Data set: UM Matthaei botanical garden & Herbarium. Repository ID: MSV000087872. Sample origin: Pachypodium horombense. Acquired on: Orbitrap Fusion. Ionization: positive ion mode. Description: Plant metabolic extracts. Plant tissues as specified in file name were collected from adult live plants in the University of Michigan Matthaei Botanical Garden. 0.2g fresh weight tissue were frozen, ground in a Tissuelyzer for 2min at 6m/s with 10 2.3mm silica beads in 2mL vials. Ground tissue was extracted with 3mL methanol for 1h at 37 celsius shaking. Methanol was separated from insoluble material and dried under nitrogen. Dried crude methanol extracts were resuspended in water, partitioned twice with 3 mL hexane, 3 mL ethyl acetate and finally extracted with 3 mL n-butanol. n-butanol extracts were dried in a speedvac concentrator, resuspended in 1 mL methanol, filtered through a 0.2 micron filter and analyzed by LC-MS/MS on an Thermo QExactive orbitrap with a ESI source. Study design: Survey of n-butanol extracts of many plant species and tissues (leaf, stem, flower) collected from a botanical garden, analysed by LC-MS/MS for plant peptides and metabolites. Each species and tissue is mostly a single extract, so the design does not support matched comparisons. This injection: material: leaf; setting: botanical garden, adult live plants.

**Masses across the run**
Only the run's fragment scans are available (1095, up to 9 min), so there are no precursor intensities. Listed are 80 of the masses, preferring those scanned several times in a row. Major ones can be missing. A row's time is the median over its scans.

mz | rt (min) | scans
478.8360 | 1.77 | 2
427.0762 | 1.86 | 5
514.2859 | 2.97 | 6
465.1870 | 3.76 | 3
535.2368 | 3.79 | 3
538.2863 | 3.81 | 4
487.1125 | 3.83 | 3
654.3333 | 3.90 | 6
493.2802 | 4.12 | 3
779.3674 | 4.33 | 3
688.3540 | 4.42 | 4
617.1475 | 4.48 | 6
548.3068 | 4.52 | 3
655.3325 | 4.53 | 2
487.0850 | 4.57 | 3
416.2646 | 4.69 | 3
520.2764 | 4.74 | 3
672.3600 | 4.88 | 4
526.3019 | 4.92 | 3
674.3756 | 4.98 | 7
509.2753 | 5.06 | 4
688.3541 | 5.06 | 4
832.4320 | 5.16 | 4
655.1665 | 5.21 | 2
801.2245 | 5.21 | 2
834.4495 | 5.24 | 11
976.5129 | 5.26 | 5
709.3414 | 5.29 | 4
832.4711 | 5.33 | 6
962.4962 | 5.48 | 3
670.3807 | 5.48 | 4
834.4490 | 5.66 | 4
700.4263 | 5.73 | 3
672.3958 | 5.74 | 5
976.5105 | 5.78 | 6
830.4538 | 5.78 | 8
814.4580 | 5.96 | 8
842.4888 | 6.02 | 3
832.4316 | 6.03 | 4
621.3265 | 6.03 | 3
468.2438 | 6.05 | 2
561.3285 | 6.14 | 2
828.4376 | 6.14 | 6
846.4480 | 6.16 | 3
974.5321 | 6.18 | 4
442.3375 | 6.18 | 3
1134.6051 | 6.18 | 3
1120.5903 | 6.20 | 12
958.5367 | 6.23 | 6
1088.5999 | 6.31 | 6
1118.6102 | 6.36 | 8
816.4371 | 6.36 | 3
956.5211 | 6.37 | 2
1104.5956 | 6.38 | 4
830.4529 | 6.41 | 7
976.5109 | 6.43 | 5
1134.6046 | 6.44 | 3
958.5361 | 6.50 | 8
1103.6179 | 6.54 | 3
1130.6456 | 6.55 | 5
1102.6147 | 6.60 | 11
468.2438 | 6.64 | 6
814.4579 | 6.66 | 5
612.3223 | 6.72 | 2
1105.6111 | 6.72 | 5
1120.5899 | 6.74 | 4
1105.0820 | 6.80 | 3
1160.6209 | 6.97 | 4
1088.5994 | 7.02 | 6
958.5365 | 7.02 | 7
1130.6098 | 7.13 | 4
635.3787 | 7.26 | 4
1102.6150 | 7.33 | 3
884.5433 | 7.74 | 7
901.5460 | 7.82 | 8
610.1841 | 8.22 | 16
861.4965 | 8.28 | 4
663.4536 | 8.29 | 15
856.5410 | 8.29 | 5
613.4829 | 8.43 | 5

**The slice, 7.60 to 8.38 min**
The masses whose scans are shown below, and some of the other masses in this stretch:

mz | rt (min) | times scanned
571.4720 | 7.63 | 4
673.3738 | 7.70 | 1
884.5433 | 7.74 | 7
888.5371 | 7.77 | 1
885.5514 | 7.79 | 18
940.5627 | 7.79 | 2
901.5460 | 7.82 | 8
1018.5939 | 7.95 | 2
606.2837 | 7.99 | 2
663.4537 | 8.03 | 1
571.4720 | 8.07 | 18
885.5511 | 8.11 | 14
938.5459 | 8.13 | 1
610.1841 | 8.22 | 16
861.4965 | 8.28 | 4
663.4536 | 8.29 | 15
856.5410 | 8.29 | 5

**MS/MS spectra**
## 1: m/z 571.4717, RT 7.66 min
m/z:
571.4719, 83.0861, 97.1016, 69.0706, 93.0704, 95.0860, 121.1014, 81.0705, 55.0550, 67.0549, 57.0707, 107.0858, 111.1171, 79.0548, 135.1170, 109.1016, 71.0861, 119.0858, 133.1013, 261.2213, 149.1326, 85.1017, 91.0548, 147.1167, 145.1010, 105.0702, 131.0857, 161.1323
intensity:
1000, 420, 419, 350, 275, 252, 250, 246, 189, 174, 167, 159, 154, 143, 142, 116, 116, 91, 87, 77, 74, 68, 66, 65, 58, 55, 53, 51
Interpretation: Best ion formula, uncertain: C37H63O4+.
Fragment ions:
m/z 55.0550 C4H7+
m/z 57.0707 C4H9+
m/z 67.0549 C5H7+
m/z 69.0706 C5H9+
m/z 71.0861 C5H11+
m/z 79.0548 C6H7+
m/z 81.0705 C6H9+
m/z 83.0861 C6H11+
m/z 85.1017 C6H13+
m/z 91.0548 C7H7+
m/z 93.0704 C7H9+
m/z 95.0860 C7H11+
m/z 97.1016 C7H13+
m/z 105.0702 C8H9+
m/z 107.0858 C8H11+
m/z 109.1016 C8H13+
m/z 111.1171 C8H15+
m/z 119.0858 C9H11+
m/z 121.1014 C9H13+
m/z 131.0857 C10H11+
m/z 133.1013 C10H13+
m/z 135.1170 C10H15+
m/z 145.1010 C11H13+
m/z 147.1167 C11H15+
m/z 149.1326 C11H17+
m/z 161.1323 C12H17+
m/z 261.2213 C18H29O+
m/z 571.4719 C37H63O4+ precursor

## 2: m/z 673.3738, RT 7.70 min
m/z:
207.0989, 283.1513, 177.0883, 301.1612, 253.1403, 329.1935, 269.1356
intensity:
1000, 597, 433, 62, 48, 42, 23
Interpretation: Candidate ion formulas, none certain: C32H58NaO13+, score 0.18. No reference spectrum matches.

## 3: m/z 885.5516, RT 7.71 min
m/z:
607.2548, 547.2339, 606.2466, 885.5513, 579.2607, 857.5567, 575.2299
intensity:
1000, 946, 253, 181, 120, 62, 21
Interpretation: [M+H]+ of C55H72N4O6; a weak lead is Pheophytin-b, C=Cc1c(C)c2cc3nc(c4c5[nH]c(cc6nc(cc1[nH]2)C(C=O)=C6CC)c(C)c5C(=O)C4C(=O)OC)C(CCC(=O)OCC=C(C)CCCC(C)CCCC(C)CCCC(C)C)C3C or something close to it. Confidence 0.67.
Fragment ions:
m/z 547.2339 C33H31N4O4+
m/z 579.2607 C34H35N4O5+
m/z 606.2466 C35H34N4O6+•
m/z 607.2548 C35H35N4O6+
m/z 857.5567 C54H73N4O5+ loss of CO
m/z 885.5513 C55H73N4O6+ precursor

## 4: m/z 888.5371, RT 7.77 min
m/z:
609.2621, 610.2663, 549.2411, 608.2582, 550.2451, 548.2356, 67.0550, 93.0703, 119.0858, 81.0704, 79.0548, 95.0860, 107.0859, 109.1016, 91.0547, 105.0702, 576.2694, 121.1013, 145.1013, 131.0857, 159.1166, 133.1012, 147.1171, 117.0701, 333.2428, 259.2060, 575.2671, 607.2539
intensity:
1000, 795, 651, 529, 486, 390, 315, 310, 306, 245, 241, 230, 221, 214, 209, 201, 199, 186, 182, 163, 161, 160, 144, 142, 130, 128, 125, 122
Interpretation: Low-mass fragments fit 159.1166 C12H15+, 147.1171 C11H15+, 145.1013 C11H13+, 133.1012 C10H13+, 131.0857 C10H11+, 121.1013 C9H13+, 119.0858 C9H11+, 117.0701 C9H9+, 109.1016 C8H13+, 107.0859 C8H11+, 105.0702 C8H9+, 95.0860 C7H11+, 93.0703 C7H9+, 91.0547 C7H7+, 81.0704 C6H9+, 79.0548 C6H7+, 67.0550 C5H7+. Possible markers: 91.0547 (benzyl or tropylium). No confident formula. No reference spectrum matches.

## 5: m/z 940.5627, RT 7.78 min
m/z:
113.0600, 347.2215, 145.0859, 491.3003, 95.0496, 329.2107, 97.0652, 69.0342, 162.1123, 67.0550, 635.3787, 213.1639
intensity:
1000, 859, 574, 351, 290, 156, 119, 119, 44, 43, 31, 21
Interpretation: Likely formula C49H78O16 ([M+NH4]+, ion C49H82NO16+). Confidence 0.99.
Fragment ions:
m/z 67.0550 C5H7+
m/z 69.0342 C4H5O+
m/z 95.0496 C6H7O+
m/z 97.0652 C6H9O+
m/z 113.0600 C6H9O2+
m/z 145.0859 C7H13O3+
m/z 162.1123 C7H16NO3+
m/z 329.2107 C21H29O3+
m/z 347.2215 C21H31O4+
m/z 491.3003 C28H43O7+

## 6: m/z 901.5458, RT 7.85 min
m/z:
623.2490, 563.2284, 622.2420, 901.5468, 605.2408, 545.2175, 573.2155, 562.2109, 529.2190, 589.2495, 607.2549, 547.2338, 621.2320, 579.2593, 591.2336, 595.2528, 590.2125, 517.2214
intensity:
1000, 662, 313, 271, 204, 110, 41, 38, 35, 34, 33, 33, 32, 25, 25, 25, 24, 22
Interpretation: [M+H]+ of C55H72N4O7; a weak lead is C=CC1=C(C)C2=NC1=CC1=NC(=C(CC)C1=CO)C=c1[nH]c3c(c1C)C(=O)C(O)(C(=O)OC)C=3C1=NC(=C2)C(C)C1CCC(=O)OCC=C(C)CCCC(C)CCCC(C)CCCC(C)C or something close to it. Confidence 0.50.
Fragment ions:
m/z 545.2175 C33H29N4O4+
m/z 563.2284 C33H31N4O5+
m/z 573.2155 C34H29N4O5+
m/z 605.2408 C35H33N4O6+
m/z 622.2420 C35H34N4O7+•
m/z 623.2490 C35H35N4O7+
m/z 901.5468 C55H73N4O7+ precursor

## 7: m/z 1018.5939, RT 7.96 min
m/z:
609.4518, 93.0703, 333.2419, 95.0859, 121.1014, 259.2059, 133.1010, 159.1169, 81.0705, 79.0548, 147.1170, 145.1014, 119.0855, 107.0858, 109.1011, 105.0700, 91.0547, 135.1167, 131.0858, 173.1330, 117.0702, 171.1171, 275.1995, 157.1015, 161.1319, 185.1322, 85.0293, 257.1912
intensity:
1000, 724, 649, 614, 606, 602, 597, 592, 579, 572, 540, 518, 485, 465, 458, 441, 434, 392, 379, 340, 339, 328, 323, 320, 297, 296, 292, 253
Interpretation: Low-mass fragments fit 173.1330 C13H17+, 171.1171 C13H15+, 161.1319 C12H17+, 159.1169 C12H15+, 157.1015 C12H13+, 147.1170 C11H15+, 145.1014 C11H13+, 135.1167 C10H15+, 133.1010 C10H13+, 131.0858 C10H11+, 121.1014 C9H13+, 119.0855 C9H11+, 117.0702 C9H9+, 109.1011 C8H13+, 107.0858 C8H11+, 105.0700 C8H9+, 95.0859 C7H11+, 93.0703 C7H9+, 91.0547 C7H7+, 85.0293 C4H5O2+, 81.0705 C6H9+, 79.0548 C6H7+. Possible markers: 91.0547 (benzyl or tropylium). No confident formula. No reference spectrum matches.

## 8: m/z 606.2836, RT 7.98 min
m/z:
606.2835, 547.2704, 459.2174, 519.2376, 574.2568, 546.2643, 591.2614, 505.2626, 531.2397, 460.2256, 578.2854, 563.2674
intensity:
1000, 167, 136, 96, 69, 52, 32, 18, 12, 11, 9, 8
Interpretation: Losses from the precursor: CH4O to 574.2568, C2H4O2 to 546.2643. No confident formula. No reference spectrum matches.

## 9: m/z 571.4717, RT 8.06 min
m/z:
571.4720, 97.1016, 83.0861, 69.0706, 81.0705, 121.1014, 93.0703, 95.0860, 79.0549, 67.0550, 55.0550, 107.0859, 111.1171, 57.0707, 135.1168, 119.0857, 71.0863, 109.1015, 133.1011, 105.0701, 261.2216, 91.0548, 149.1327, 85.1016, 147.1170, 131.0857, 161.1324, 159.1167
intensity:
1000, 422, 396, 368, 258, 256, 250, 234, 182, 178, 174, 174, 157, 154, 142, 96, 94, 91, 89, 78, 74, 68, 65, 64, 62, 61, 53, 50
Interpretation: Best ion formula, uncertain: C37H63O4+.
Fragment ions:
m/z 55.0550 C4H7+
m/z 57.0707 C4H9+
m/z 67.0550 C5H7+
m/z 69.0706 C5H9+
m/z 71.0863 C5H11+
m/z 79.0549 C6H7+
m/z 81.0705 C6H9+
m/z 83.0861 C6H11+
m/z 85.1016 C6H13+
m/z 91.0548 C7H7+
m/z 93.0703 C7H9+
m/z 95.0860 C7H11+
m/z 97.1016 C7H13+
m/z 105.0701 C8H9+
m/z 107.0859 C8H11+
m/z 109.1015 C8H13+
m/z 111.1171 C8H15+
m/z 119.0857 C9H11+
m/z 121.1014 C9H13+
m/z 131.0857 C10H11+
m/z 133.1011 C10H13+
m/z 135.1168 C10H15+
m/z 147.1170 C11H15+
m/z 149.1327 C11H17+
m/z 159.1167 C12H15+
m/z 161.1324 C12H17+
m/z 261.2216 C18H29O+
m/z 571.4720 C37H63O4+ precursor

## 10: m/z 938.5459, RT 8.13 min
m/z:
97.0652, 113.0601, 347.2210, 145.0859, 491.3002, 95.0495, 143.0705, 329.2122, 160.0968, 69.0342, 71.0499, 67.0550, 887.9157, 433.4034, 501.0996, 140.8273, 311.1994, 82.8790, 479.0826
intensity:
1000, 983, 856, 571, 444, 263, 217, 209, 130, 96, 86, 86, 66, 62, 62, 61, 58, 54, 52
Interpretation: Likely formula C49H76O16 ([M+NH4]+, ion C49H80NO16+). Confidence 0.72.
Possible structures for C49H76O16 [M+NH4]+ (probability):
COC1=CC(C)OC(OC2CCC3(C)C(=CCC4C3CCC3(C)C4CCC3(O)C(C)OC3CC4OCC5(CC(OC)C(OC6CC(OC)C(O)C(C)O6)C(C)O5)OOC4C(C)O3)C2)C1=O: 0.12
COC1=CC(C)OC(OC2CCC3(C)C(=CCC4C3CCC3(C)C4CCC3(O)C(C)OC3CC4OCOC5(CC(OC)C(OC6CC(OC)C(O)C(C)O6)C(C)O5)OC4C(C)O3)C2)C1=O: 0.04
none of these: 0.84
Fragment ions:
m/z 67.0550 C5H7+
m/z 69.0342 C4H5O+
m/z 71.0499 C4H7O+
m/z 95.0495 C6H7O+
m/z 97.0652 C6H9O+
m/z 113.0601 C6H9O2+
m/z 143.0705 C7H11O3+
m/z 145.0859 C7H13O3+
m/z 160.0968 C7H14NO3+
m/z 311.1994 C21H27O2+
m/z 329.2122 C21H29O3+
m/z 347.2210 C21H31O4+
m/z 433.4034 C29H53O2+
m/z 479.0826 C21H19O13+
m/z 491.3002 C28H43O7+

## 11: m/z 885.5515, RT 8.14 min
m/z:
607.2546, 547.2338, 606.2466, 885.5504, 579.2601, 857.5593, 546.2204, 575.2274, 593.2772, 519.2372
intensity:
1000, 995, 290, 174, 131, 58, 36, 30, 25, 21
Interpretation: [M+H]+ of C55H72N4O6; a weak lead is Pheophytin-b, C=Cc1c(C)c2cc3nc(c4c5[nH]c(cc6nc(cc1[nH]2)C(C=O)=C6CC)c(C)c5C(=O)C4C(=O)OC)C(CCC(=O)OCC=C(C)CCCC(C)CCCC(C)CCCC(C)C)C3C or something close to it. Confidence 0.67.
Fragment ions:
m/z 547.2338 C33H31N4O4+
m/z 579.2601 C34H35N4O5+
m/z 606.2466 C35H34N4O6+•
m/z 607.2546 C35H35N4O6+
m/z 857.5593 C54H73N4O5+ loss of CO
m/z 885.5504 C55H73N4O6+ precursor

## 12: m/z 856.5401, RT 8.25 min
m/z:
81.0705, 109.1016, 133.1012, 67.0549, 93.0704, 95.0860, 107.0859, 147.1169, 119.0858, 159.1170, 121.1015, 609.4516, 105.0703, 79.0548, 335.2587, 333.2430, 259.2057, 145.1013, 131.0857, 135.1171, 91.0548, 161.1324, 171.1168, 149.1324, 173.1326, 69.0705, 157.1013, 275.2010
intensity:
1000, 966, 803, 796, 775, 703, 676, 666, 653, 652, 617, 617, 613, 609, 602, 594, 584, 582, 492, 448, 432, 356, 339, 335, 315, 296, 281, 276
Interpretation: Low-mass fragments fit 173.1326 C13H17+, 171.1168 C13H15+, 161.1324 C12H17+, 159.1170 C12H15+, 157.1013 C12H13+, 149.1324 C11H17+, 147.1169 C11H15+, 145.1013 C11H13+, 135.1171 C10H15+, 133.1012 C10H13+, 131.0857 C10H11+, 121.1015 C9H13+, 119.0858 C9H11+, 109.1016 C8H13+, 107.0859 C8H11+, 105.0703 C8H9+, 95.0860 C7H11+, 93.0704 C7H9+, 91.0548 C7H7+, 81.0705 C6H9+, 79.0548 C6H7+, 69.0705 C5H9+, 67.0549 C5H7+. Possible markers: 91.0548 (benzyl or tropylium). No confident formula. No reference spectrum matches.

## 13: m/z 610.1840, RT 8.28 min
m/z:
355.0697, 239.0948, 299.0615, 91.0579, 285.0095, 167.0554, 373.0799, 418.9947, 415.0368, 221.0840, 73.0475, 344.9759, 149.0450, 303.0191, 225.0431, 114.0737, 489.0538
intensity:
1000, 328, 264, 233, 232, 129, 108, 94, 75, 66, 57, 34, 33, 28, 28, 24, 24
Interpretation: Reads as siloxane background ion. Confidence 0.95.

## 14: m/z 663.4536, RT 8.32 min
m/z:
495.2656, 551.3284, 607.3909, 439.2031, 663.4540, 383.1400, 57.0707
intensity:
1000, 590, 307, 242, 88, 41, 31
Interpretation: Neutral formula C42H63O4P ([M+H]+); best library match Tris(2,4-di-tert-butylphenyl)phosphate, SMILES CC(C)(C)c1ccc(OP(=O)(Oc2ccc(C(C)(C)C)cc2C(C)(C)C)Oc2ccc(C(C)(C)C)cc2C(C)(C)C)c(C(C)(C)C)c1.
Fragment ions:
m/z 383.1400 C22H24O4P+
m/z 439.2031 C26H32O4P+
m/z 495.2656 C30H40O4P+
m/z 551.3284 C34H48O4P+
m/z 607.3909 C38H56O4P+ loss of C4H8
m/z 663.4540 C42H64O4P+ precursor

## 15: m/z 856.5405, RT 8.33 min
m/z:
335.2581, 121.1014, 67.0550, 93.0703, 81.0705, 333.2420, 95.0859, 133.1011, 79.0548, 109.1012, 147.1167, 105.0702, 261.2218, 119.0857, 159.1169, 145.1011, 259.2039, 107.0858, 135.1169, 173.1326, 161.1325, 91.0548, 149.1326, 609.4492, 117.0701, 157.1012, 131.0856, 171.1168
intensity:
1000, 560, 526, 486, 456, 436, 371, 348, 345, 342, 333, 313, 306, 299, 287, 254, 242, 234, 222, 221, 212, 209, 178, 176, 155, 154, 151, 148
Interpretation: Level 3: related to the [M+NH4]+ ion of 3-Ara-28-Glc-Bayogenin, CC1(C)CCC2(C(=O)OC3OC(CO)C(O)C(O)C3O)CCC3(C)C(=CCC4C5(C)CC(O)C(OC6OCC(O)C(O)C6O)C(C)(CO)C5CCC43C)C2C1, with +C4H8 (+56.0626 Da). That gives C45H74O14 ([M+NH4]+). The scaffold is a hypothesis.
Fragment ions:
m/z 67.0550 C5H7+
m/z 79.0548 C6H7+
m/z 81.0705 C6H9+
m/z 91.0548 C7H7+
m/z 93.0703 C7H9+
m/z 95.0859 C7H11+
m/z 105.0702 C8H9+
m/z 107.0858 C8H11+
m/z 109.1012 C8H13+
m/z 117.0701 C9H9+
m/z 119.0857 C9H11+
m/z 121.1014 C9H13+
m/z 131.0856 C10H11+
m/z 133.1011 C10H13+
m/z 135.1169 C10H15+
m/z 145.1011 C11H13+
m/z 147.1167 C11H15+
m/z 149.1326 C11H17+
m/z 157.1012 C12H13+
m/z 159.1169 C12H15+
m/z 161.1325 C12H17+
m/z 171.1168 C13H15+
m/z 173.1326 C13H17+

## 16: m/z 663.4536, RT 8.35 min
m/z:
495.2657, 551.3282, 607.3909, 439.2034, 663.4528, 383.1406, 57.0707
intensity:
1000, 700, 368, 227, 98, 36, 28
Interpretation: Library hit: Tris(2,4-di-tert-butylphenyl)phosphate; C42H63O4P; [M+H]+; CC(C)(C)c1ccc(OP(=O)(Oc2ccc(C(C)(C)C)cc2C(C)(C)C)Oc2ccc(C(C)(C)C)cc2C(C)(C)C)c(C(C)(C)C)c1.
Fragment ions:
m/z 383.1406 C22H24O4P+
m/z 439.2034 C26H32O4P+
m/z 495.2657 C30H40O4P+
m/z 551.3282 C34H48O4P+
m/z 607.3909 C38H56O4P+ loss of C4H8
m/z 663.4528 C42H64O4P+ precursor

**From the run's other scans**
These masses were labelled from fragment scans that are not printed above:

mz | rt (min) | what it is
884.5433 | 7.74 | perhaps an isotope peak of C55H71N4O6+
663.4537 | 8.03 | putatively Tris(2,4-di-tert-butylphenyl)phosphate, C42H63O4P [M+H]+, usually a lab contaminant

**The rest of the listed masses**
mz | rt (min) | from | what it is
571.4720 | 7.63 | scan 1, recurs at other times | tentatively C37H63O4+ (perhaps background, or a peak's tail)
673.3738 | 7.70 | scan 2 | unknown
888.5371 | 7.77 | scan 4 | unknown
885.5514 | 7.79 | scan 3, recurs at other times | tentatively Pheophytin-b or an isomer, C55H72N4O6 [M+H]+ (perhaps background, or a peak's tail)
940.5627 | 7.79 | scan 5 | probably C49H78O16 [M+NH4]+
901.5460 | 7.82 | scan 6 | tentatively C=CC1=C(C)C2=NC1=CC1=NC(=C(CC)C1=CO)C=c1[nH]c3c(c1C)C(=O)C(O)(C(=O)OC)C=3C1=NC(=C2)C(C)C1CCC(=O)OCC=C(C)CCCC(C)CCCC(C)CCCC(C)C or an isomer, C55H72N4O7 [M+H]+
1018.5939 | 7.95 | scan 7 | unknown
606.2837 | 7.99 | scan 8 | unknown
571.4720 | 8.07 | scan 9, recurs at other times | tentatively C37H63O4+ (perhaps background, or a peak's tail)
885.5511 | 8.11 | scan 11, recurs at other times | tentatively Pheophytin-b or an isomer, C55H72N4O6 [M+H]+ (perhaps background, or a peak's tail)
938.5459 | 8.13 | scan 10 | probably C49H76O16 [M+NH4]+
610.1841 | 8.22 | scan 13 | probably a siloxane background ion
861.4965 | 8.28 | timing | probably [M+Na]+ of the molecule that gives 856.5410 (C45H74O14)
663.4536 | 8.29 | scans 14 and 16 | putatively Tris(2,4-di-tert-butylphenyl)phosphate, C42H63O4P [M+H]+, usually a lab contaminant
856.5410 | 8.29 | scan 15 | probably C45H74O14 [M+NH4]+

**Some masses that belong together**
- At 8.29 min, 2 masses probably come from one molecule, C45H74O14: 856.5410 [M+NH4]+ and 861.4965 [M+Na]+.